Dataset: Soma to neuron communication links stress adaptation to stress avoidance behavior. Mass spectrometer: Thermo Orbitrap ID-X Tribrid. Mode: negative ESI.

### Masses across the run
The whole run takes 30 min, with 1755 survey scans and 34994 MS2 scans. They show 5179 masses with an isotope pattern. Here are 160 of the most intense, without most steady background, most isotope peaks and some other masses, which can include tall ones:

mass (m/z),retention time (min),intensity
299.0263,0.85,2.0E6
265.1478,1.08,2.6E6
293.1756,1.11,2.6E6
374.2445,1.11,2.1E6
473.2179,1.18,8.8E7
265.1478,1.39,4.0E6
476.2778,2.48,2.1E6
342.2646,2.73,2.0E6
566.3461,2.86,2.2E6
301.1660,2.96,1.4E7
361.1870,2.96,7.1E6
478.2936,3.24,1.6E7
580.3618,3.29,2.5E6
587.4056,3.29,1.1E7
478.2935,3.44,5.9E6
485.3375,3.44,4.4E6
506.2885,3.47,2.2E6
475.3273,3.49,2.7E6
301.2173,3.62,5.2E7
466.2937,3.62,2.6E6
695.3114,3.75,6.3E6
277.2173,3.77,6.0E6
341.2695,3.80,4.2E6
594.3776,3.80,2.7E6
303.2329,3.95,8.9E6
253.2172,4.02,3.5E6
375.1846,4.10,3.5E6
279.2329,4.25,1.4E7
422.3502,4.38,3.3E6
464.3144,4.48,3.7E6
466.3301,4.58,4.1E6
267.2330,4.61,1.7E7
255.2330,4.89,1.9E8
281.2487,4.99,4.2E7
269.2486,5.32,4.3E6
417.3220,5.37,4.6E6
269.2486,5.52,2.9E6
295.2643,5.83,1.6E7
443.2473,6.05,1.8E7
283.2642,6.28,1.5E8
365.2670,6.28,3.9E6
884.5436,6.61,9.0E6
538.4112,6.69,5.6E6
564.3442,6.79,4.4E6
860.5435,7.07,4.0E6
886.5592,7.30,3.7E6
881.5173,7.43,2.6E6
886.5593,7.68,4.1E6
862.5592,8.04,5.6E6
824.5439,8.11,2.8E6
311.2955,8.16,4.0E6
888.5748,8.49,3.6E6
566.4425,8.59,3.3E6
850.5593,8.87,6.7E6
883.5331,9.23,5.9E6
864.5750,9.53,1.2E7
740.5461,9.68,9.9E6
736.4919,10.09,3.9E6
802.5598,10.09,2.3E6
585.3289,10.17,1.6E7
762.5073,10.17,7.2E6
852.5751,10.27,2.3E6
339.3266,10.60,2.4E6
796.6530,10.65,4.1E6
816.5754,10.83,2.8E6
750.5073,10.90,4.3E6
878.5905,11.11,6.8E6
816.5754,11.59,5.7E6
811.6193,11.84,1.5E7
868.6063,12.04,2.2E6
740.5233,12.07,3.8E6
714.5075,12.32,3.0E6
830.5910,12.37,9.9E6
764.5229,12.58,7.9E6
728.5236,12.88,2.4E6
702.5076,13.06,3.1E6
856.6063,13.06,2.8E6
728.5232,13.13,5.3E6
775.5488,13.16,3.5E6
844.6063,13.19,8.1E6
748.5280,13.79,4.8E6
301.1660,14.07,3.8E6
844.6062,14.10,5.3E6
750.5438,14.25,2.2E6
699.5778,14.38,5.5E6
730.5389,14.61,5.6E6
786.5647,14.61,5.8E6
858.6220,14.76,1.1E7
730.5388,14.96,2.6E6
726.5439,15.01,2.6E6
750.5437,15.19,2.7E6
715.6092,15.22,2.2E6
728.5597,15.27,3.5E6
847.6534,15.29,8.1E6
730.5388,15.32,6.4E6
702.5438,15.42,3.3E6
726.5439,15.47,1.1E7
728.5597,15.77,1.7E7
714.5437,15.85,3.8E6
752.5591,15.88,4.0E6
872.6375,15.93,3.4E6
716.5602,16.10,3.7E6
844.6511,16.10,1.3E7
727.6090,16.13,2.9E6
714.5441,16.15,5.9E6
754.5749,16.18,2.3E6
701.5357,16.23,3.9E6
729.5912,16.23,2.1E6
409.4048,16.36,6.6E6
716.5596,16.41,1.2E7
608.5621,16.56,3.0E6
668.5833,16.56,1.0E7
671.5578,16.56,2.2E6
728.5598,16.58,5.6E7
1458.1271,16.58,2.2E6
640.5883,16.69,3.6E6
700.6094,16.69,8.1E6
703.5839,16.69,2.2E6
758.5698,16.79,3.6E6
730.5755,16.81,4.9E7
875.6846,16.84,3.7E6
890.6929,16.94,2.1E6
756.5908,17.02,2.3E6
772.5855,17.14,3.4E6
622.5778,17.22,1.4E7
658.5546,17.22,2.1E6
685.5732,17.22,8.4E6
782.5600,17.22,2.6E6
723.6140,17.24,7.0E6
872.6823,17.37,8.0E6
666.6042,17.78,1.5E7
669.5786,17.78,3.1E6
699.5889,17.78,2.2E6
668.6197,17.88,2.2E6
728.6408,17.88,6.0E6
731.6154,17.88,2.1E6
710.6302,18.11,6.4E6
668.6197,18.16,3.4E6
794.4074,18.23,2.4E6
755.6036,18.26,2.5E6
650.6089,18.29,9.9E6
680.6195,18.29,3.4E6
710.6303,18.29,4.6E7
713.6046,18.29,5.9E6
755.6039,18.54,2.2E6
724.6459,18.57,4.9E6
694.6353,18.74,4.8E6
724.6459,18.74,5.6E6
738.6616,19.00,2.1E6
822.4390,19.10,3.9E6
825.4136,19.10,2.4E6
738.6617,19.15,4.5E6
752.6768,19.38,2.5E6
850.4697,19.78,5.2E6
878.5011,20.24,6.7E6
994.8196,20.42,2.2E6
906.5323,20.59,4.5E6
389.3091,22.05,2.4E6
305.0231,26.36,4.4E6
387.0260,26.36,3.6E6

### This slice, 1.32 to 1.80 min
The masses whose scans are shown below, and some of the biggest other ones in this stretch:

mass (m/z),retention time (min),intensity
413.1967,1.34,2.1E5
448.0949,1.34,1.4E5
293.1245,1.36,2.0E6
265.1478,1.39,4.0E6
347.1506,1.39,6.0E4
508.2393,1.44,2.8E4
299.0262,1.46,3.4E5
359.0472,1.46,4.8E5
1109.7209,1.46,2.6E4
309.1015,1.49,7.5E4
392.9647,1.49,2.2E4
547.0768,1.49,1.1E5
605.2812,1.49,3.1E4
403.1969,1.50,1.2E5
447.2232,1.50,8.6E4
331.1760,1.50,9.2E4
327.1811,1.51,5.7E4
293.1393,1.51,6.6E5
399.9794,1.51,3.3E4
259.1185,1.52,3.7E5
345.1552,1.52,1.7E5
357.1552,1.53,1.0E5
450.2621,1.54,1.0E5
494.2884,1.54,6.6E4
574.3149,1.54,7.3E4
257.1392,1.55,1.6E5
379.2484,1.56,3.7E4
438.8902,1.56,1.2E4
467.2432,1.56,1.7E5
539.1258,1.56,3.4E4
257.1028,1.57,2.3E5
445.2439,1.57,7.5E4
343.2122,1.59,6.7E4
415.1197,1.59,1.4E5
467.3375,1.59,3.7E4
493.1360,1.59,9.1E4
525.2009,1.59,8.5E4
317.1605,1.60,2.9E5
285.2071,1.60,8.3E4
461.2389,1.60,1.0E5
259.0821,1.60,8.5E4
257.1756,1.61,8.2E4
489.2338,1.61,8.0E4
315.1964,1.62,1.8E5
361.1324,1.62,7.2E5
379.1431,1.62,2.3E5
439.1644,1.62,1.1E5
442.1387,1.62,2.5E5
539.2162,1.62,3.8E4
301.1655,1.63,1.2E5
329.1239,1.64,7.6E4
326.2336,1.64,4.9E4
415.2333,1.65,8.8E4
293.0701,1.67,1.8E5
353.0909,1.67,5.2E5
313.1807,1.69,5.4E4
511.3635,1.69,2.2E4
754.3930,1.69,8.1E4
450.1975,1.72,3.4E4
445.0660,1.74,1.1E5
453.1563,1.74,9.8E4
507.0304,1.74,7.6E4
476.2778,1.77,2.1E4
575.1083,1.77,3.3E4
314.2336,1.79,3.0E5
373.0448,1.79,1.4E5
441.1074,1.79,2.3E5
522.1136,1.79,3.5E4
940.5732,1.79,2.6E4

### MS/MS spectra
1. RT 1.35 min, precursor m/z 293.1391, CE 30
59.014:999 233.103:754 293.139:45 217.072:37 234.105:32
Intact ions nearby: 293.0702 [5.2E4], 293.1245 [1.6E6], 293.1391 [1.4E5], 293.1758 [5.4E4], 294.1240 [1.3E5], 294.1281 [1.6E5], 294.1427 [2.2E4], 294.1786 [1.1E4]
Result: Best ion formula, uncertain: C16H21O5-. The spectrum may be mixed.
Assigned peaks: 59.014 = C2H3O2-; 293.139 = precursor

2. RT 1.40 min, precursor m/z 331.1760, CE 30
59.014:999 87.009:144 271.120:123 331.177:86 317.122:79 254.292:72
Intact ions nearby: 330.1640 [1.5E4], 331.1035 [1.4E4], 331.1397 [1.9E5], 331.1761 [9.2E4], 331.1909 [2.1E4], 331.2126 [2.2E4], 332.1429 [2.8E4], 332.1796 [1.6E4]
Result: Composition C16H27O7-; not identified further.
Assigned peaks: 59.014 = C2H3O2-; 87.009 = C3H3O3-; 271.120 = C13H19O6- (loss of C3H8O); 331.177 = precursor

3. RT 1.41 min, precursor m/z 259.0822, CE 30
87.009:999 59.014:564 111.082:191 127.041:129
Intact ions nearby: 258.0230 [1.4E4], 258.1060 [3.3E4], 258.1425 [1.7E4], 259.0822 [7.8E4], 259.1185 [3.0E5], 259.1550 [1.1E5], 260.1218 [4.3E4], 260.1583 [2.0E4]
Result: Composition C11H15O7-; not identified further.
Assigned peaks: 59.014 = C2H3O2-; 87.009 = C3H3O3-; 111.082 = C7H11O-

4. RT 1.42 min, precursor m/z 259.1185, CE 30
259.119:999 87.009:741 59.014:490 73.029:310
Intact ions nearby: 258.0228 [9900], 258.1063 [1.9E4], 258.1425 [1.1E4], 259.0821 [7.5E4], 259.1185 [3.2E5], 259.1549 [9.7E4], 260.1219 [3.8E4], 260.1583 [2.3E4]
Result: Composition C12H19O6-; not identified further.
Assigned peaks: 59.014 = C2H3O2-; 73.029 = C3H5O2-; 87.009 = C3H3O3-; 259.119 = precursor

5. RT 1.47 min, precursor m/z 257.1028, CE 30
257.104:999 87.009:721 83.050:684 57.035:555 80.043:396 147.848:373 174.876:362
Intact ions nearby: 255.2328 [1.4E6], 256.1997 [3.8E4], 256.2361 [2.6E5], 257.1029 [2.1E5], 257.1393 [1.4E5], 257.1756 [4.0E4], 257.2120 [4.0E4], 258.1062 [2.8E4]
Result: Composition C12H17O6-; not identified further.
Assigned peaks: 57.035 = C3H5O-; 83.050 = C5H7O-; 87.009 = C3H3O3-; 257.104 = precursor

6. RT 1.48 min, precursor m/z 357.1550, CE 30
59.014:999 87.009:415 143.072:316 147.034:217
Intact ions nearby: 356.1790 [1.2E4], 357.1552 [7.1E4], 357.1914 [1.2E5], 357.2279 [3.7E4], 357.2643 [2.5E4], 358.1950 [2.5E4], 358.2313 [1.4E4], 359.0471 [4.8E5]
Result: Composition C17H25O8-; not identified further.
Assigned peaks: 59.014 = C2H3O2-; 87.009 = C3H3O3-; 143.072 = C7H11O3-

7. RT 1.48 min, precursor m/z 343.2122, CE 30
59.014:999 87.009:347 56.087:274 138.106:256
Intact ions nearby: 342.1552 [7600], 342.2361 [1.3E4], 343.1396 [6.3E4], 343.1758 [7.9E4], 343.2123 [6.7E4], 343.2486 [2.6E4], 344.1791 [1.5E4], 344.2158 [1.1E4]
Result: Composition C18H31O6-; not identified further.
Assigned peaks: 59.014 = C2H3O2-; 87.009 = C3H3O3-

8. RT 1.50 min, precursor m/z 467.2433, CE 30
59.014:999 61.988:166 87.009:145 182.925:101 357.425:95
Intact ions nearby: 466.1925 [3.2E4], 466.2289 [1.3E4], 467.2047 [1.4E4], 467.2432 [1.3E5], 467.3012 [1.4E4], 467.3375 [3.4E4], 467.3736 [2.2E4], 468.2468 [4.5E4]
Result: Ranked ion formulas (unconfirmed): C20H39N2O8S-, score 0.09.

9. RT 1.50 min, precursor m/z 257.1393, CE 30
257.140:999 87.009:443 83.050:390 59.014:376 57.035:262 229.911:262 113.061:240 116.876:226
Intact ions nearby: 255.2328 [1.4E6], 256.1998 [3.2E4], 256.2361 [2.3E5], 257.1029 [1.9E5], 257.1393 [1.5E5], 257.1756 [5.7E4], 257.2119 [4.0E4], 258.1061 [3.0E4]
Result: Best ion formula, uncertain: C13H21O5-. The spectrum may be mixed.
Assigned peaks: 57.035 = C3H5O-; 59.014 = C2H3O2-; 83.050 = C5H7O-; 87.009 = C3H3O3-; 113.061 = C6H9O2-; 257.140 = precursor

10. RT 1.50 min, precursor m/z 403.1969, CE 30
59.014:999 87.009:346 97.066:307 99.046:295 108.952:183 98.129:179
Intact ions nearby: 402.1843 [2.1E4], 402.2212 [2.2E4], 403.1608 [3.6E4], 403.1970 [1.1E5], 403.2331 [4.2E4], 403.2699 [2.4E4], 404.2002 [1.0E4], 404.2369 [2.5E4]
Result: Composition C19H31O9-; not identified further.
Assigned peaks: 59.014 = C2H3O2-; 87.009 = C3H3O3-; 97.066 = C6H9O-; 99.046 = C5H7O2-

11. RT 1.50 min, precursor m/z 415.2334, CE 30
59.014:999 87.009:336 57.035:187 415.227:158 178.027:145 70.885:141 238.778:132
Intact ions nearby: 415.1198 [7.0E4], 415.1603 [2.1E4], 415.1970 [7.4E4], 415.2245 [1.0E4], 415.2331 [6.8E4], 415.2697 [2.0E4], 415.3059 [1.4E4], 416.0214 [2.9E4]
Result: Composition C21H35O8-; not identified further.
Assigned peaks: 57.035 = C3H5O-; 59.014 = C2H3O2-; 87.009 = C3H3O3-; 178.027 = C9H6O4-•

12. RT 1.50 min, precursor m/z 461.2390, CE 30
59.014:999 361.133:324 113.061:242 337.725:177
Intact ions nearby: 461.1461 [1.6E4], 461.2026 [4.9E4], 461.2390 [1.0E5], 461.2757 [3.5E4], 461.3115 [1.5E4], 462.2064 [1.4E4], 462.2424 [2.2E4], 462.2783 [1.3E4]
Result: Best ion formula, uncertain: C22H37O10-. The spectrum may be mixed.
Assigned peaks: 59.014 = C2H3O2-; 113.061 = C6H9O2-

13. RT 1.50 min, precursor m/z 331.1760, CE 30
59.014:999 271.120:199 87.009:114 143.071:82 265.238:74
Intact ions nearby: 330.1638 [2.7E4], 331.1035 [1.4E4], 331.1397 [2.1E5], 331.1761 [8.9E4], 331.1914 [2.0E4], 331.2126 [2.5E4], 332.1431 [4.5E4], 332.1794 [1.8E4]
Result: Composition C16H27O7-; not identified further. This scan alone may not settle the call. The spectrum may be mixed.
Assigned peaks: 59.014 = C2H3O2-; 87.009 = C3H3O3-; 143.071 = C7H11O3-

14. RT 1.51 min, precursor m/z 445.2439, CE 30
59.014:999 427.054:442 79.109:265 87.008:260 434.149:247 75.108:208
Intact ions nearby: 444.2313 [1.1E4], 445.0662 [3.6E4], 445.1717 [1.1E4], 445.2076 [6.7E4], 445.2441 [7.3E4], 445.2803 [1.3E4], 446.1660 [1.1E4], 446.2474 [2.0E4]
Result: Best ion formula, uncertain: C22H37O9-. This ion alone may not settle the call. The spectrum may be mixed.
Assigned peaks: 59.014 = C2H3O2-; 87.008 = C3H3O3-

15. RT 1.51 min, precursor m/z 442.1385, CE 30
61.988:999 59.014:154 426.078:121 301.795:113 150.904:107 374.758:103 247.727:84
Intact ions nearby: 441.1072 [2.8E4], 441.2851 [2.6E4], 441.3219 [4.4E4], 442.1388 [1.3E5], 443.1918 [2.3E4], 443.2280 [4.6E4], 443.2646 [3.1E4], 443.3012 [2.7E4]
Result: Ranked ion formulas (unconfirmed): C16H28NO11S-, score 0.19.

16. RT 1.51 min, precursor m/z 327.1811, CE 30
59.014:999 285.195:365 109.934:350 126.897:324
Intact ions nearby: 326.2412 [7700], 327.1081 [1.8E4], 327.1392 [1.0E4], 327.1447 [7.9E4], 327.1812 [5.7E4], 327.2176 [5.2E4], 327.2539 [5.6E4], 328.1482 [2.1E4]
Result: Best ion formula, uncertain: C17H27O6-. The spectrum may be mixed.

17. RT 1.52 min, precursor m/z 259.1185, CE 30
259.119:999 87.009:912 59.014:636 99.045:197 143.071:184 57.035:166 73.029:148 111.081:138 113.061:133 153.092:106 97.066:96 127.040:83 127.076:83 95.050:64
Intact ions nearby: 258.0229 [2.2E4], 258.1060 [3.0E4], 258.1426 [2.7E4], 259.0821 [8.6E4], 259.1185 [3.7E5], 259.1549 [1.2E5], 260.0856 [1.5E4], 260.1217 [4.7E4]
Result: Composition C12H19O6-; not identified further.
Assigned peaks: 57.035 = C3H5O-; 59.014 = C2H3O2-; 73.029 = C3H5O2-; 87.009 = C3H3O3-; 95.050 = C6H7O-; 97.066 = C6H9O-; 99.045 = C5H7O2-; 111.081 = C7H11O-; 113.061 = C6H9O2-; 127.040 = C6H7O3-; 127.076 = C7H11O2-; 143.071 = C7H11O3-; 153.092 = C9H13O2-; 259.119 = precursor

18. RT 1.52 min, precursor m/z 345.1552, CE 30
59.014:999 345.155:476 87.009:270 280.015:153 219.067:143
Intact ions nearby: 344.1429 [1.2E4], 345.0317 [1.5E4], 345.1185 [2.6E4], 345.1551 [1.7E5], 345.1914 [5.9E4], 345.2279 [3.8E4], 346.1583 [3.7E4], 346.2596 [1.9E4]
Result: Best ion formula, uncertain: C16H25O8-.
Assigned peaks: 59.014 = C2H3O2-; 87.009 = C3H3O3-; 345.155 = precursor

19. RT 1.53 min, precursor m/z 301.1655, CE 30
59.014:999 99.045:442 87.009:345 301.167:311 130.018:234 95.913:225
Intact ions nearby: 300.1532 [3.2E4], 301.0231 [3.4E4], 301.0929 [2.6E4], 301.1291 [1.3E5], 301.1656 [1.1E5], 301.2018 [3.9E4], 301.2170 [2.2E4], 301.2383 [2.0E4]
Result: Composition C15H25O6-; not identified further.
Assigned peaks: 59.014 = C2H3O2-; 87.009 = C3H3O3-; 99.045 = C5H7O2-; 301.167 = precursor

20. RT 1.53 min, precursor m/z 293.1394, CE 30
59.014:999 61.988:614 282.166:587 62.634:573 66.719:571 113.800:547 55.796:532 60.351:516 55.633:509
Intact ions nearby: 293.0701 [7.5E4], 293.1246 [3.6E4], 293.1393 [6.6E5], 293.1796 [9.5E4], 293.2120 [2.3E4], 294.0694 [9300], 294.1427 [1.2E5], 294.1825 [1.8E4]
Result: Best ion formula, uncertain: C16H21O5-. Much of the strong signal is not assigned to this ion.

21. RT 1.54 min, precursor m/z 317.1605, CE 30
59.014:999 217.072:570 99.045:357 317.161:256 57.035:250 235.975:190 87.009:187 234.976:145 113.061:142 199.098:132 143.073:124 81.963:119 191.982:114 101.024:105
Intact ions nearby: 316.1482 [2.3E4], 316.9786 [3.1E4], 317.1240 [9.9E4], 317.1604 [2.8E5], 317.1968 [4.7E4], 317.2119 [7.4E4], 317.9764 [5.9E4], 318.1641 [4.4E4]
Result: Best ion formula, uncertain: C15H25O7-.
Assigned peaks: 57.035 = C3H5O-; 59.014 = C2H3O2-; 87.009 = C3H3O3-; 99.045 = C5H7O2-; 101.024 = C4H5O3-; 113.061 = C6H9O2-; 199.098 = C10H15O4-; 217.072 = C9H13O6-; 317.161 = precursor

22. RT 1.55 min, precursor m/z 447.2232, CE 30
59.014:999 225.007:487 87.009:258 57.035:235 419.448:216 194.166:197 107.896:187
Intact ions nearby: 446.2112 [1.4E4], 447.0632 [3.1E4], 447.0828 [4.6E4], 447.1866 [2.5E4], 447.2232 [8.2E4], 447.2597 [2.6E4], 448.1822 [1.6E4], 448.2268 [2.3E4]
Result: Composition C21H35O10-; not identified further.
Assigned peaks: 57.035 = C3H5O-; 59.014 = C2H3O2-; 87.009 = C3H3O3-

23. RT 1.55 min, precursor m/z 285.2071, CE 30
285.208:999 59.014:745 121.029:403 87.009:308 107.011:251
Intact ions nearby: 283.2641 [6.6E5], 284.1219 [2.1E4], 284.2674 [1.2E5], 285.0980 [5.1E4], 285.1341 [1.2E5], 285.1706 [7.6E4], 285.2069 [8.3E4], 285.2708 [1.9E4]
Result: Composition C16H29O4-; not identified further.
Assigned peaks: 59.014 = C2H3O2-; 87.009 = C3H3O3-; 121.029 = C7H5O2-; 285.208 = precursor

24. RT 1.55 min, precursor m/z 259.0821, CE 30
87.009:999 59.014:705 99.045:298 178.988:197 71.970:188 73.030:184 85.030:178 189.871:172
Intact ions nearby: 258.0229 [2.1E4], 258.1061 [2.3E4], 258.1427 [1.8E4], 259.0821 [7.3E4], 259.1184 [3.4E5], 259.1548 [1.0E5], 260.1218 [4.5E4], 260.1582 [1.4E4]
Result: Composition C11H15O7-; not identified further.
Assigned peaks: 59.014 = C2H3O2-; 73.030 = C3H5O2-; 85.030 = C4H5O2-; 87.009 = C3H3O3-; 99.045 = C5H7O2-

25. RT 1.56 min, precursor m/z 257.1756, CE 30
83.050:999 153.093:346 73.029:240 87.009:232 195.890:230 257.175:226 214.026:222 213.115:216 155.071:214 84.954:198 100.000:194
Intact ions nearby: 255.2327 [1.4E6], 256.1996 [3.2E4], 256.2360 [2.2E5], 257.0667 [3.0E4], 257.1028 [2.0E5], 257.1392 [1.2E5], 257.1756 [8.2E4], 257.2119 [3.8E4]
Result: Composition C14H25O4-; not identified further.
Assigned peaks: 73.029 = C3H5O2-; 83.050 = C5H7O-; 87.009 = C3H3O3-; 153.093 = C9H13O2-; 155.071 = C8H11O3-; 257.175 = precursor

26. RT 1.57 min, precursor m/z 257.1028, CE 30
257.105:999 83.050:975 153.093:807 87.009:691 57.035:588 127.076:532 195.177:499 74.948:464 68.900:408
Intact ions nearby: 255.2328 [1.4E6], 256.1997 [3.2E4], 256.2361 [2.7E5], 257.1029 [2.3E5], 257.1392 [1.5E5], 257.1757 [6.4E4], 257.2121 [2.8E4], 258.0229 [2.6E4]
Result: Composition C12H17O6-; not identified further.
Assigned peaks: 57.035 = C3H5O-; 83.050 = C5H7O-; 87.009 = C3H3O3-; 127.076 = C7H11O2-; 153.093 = C9H13O2-; 257.105 = precursor
Ranked candidates for C12H18O6 [M-H]-: tensyuic acid B, C=C(C(=O)O)C(CCCCCC(=O)OC)C(=O)O (0.08); 2,6-diacetyl-3-methylheptanedioic acid, CC(=O)C(CCC(C)C(C(C)=O)C(=O)O)C(=O)O (0.04); not listed (0.88)

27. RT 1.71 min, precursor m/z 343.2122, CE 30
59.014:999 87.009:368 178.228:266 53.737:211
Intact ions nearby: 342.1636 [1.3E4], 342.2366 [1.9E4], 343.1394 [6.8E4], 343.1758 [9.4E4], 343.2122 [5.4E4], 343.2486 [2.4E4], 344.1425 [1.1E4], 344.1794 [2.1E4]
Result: Composition C18H31O6-; not identified further. The spectrum may be mixed.
Assigned peaks: 59.014 = C2H3O2-; 87.009 = C3H3O3-

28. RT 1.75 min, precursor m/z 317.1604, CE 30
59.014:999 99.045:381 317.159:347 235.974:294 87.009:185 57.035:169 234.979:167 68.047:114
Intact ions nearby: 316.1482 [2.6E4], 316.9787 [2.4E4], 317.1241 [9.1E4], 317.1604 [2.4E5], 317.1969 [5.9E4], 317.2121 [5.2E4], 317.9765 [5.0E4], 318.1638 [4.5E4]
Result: Best ion formula, uncertain: C15H25O7-. The spectrum may be mixed.
Assigned peaks: 57.035 = C3H5O-; 59.014 = C2H3O2-; 87.009 = C3H3O3-; 99.045 = C5H7O2-; 317.159 = precursor

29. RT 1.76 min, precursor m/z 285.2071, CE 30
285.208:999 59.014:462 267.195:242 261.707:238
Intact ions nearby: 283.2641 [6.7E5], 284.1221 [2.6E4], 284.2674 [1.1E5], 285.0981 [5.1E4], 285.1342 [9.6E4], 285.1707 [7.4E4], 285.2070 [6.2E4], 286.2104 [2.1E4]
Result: C16H29O4-; most likely C16H30O4 as [M-H]-. No structure assigned. The spectrum may be mixed.

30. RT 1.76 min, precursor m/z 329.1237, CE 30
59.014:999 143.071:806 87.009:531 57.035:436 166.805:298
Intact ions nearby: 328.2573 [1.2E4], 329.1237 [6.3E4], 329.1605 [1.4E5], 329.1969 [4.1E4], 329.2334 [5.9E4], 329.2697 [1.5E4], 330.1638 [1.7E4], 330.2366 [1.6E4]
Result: Composition C15H21O8-; not identified further. This scan alone may not settle the call. The spectrum may be mixed.
Assigned peaks: 57.035 = C3H5O-; 59.014 = C2H3O2-; 87.009 = C3H3O3-; 143.071 = C7H11O3-

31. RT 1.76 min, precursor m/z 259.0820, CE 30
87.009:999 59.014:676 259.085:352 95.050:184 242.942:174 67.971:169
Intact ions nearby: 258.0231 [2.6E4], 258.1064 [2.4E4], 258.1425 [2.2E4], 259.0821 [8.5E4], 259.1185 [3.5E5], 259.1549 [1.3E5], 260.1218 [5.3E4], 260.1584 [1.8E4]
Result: C11H15O7-; most likely C11H16O7 as [M-H]-. No structure assigned. The spectrum may be mixed.
Assigned peaks: 59.014 = C2H3O2-; 87.009 = C3H3O3-; 95.050 = C6H7O-; 259.085 = precursor

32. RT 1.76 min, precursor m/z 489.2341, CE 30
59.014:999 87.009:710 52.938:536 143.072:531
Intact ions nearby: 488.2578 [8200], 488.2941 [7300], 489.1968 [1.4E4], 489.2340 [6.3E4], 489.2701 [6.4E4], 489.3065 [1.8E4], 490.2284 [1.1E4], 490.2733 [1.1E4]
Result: Best ion formula, uncertain: C23H37O11-. This ion alone may not settle the call. The spectrum may be mixed.
Assigned peaks: 59.014 = C2H3O2-; 87.009 = C3H3O3-; 143.072 = C7H11O3-

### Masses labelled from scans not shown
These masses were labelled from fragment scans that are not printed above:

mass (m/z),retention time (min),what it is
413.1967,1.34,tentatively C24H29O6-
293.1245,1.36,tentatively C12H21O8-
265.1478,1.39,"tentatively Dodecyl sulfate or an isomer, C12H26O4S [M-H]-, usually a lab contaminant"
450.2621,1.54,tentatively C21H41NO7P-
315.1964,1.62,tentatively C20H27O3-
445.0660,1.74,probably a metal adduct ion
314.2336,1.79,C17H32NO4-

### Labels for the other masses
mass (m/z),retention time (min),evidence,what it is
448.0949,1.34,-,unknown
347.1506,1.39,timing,"probably [M-H+CH3COONa]- of the molecule that gives 265.1478 (tentatively Dodecyl sulfate or an isomer), usually a lab contaminant"
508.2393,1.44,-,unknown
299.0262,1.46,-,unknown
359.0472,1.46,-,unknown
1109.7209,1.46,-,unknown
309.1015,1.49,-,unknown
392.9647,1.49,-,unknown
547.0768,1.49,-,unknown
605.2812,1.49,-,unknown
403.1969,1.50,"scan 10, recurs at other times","C19H31O9- (perhaps background, or a peak's tail)"
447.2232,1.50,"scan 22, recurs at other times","C21H35O10- (perhaps background, or a peak's tail)"
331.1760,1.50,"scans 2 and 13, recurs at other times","C16H27O7- (perhaps background, or a peak's tail)"
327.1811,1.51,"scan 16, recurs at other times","tentatively C17H27O6- (the spectrum may be mixed) (perhaps background, or a peak's tail)"
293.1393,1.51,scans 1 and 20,tentatively C16H21O5- (the spectrum may be mixed)
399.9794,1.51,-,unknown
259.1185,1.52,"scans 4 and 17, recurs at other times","C12H19O6- (perhaps background, or a peak's tail)"
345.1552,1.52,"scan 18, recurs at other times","tentatively C16H25O8- (perhaps background, or a peak's tail)"
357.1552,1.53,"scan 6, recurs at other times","C17H25O8- (perhaps background, or a peak's tail)"
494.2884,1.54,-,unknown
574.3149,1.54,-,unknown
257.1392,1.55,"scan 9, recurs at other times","tentatively C13H21O5- (the spectrum may be mixed) (perhaps background, or a peak's tail)"
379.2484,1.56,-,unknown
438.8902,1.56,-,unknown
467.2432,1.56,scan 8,unknown
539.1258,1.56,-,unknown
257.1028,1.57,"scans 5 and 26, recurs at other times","C12H17O6- (perhaps background, or a peak's tail)"
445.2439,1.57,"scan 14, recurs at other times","tentatively C22H37O9- (the spectrum may be mixed) (perhaps background, or a peak's tail)"
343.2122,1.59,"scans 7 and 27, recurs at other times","C18H31O6- (perhaps background, or a peak's tail)"
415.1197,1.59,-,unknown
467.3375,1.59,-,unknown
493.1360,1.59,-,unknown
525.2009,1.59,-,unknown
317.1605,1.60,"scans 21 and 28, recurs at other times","tentatively C15H25O7- (perhaps background, or a peak's tail)"
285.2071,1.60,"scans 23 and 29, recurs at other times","probably C16H30O4 [M-H]- (the spectrum may be mixed) (perhaps background, or a peak's tail)"
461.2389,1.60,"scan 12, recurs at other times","tentatively C22H37O10- (the spectrum may be mixed) (perhaps background, or a peak's tail)"
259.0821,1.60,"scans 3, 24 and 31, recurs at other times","probably C11H16O7 [M-H]- (the spectrum may be mixed) (perhaps background, or a peak's tail)"
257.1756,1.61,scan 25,C14H25O4-
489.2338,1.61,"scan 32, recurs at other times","tentatively C23H37O11- (the spectrum may be mixed) (perhaps background, or a peak's tail)"
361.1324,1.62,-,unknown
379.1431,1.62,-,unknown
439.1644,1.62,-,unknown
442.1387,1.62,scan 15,unknown
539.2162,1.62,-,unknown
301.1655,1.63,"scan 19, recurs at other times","C15H25O6- (perhaps background, or a peak's tail)"
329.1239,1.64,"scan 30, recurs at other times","probably C15H21O8- (the spectrum may be mixed) (perhaps background, or a peak's tail)"
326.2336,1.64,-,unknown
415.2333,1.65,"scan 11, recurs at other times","C21H35O8- (perhaps background, or a peak's tail)"
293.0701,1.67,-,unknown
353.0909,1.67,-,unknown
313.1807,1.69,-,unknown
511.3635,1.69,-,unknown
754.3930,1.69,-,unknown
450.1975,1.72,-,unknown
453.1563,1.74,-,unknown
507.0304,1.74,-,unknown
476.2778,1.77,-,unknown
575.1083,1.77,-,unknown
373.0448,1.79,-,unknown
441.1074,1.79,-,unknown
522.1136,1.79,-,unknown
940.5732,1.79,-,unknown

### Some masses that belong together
- At 1.39 min, 2 masses probably come from one molecule, tentatively Dodecyl sulfate or an isomer (C12H26O4S), usually a lab contaminant: 265.1478 [M-H]- and 347.1506 [M-H+CH3COONa]-.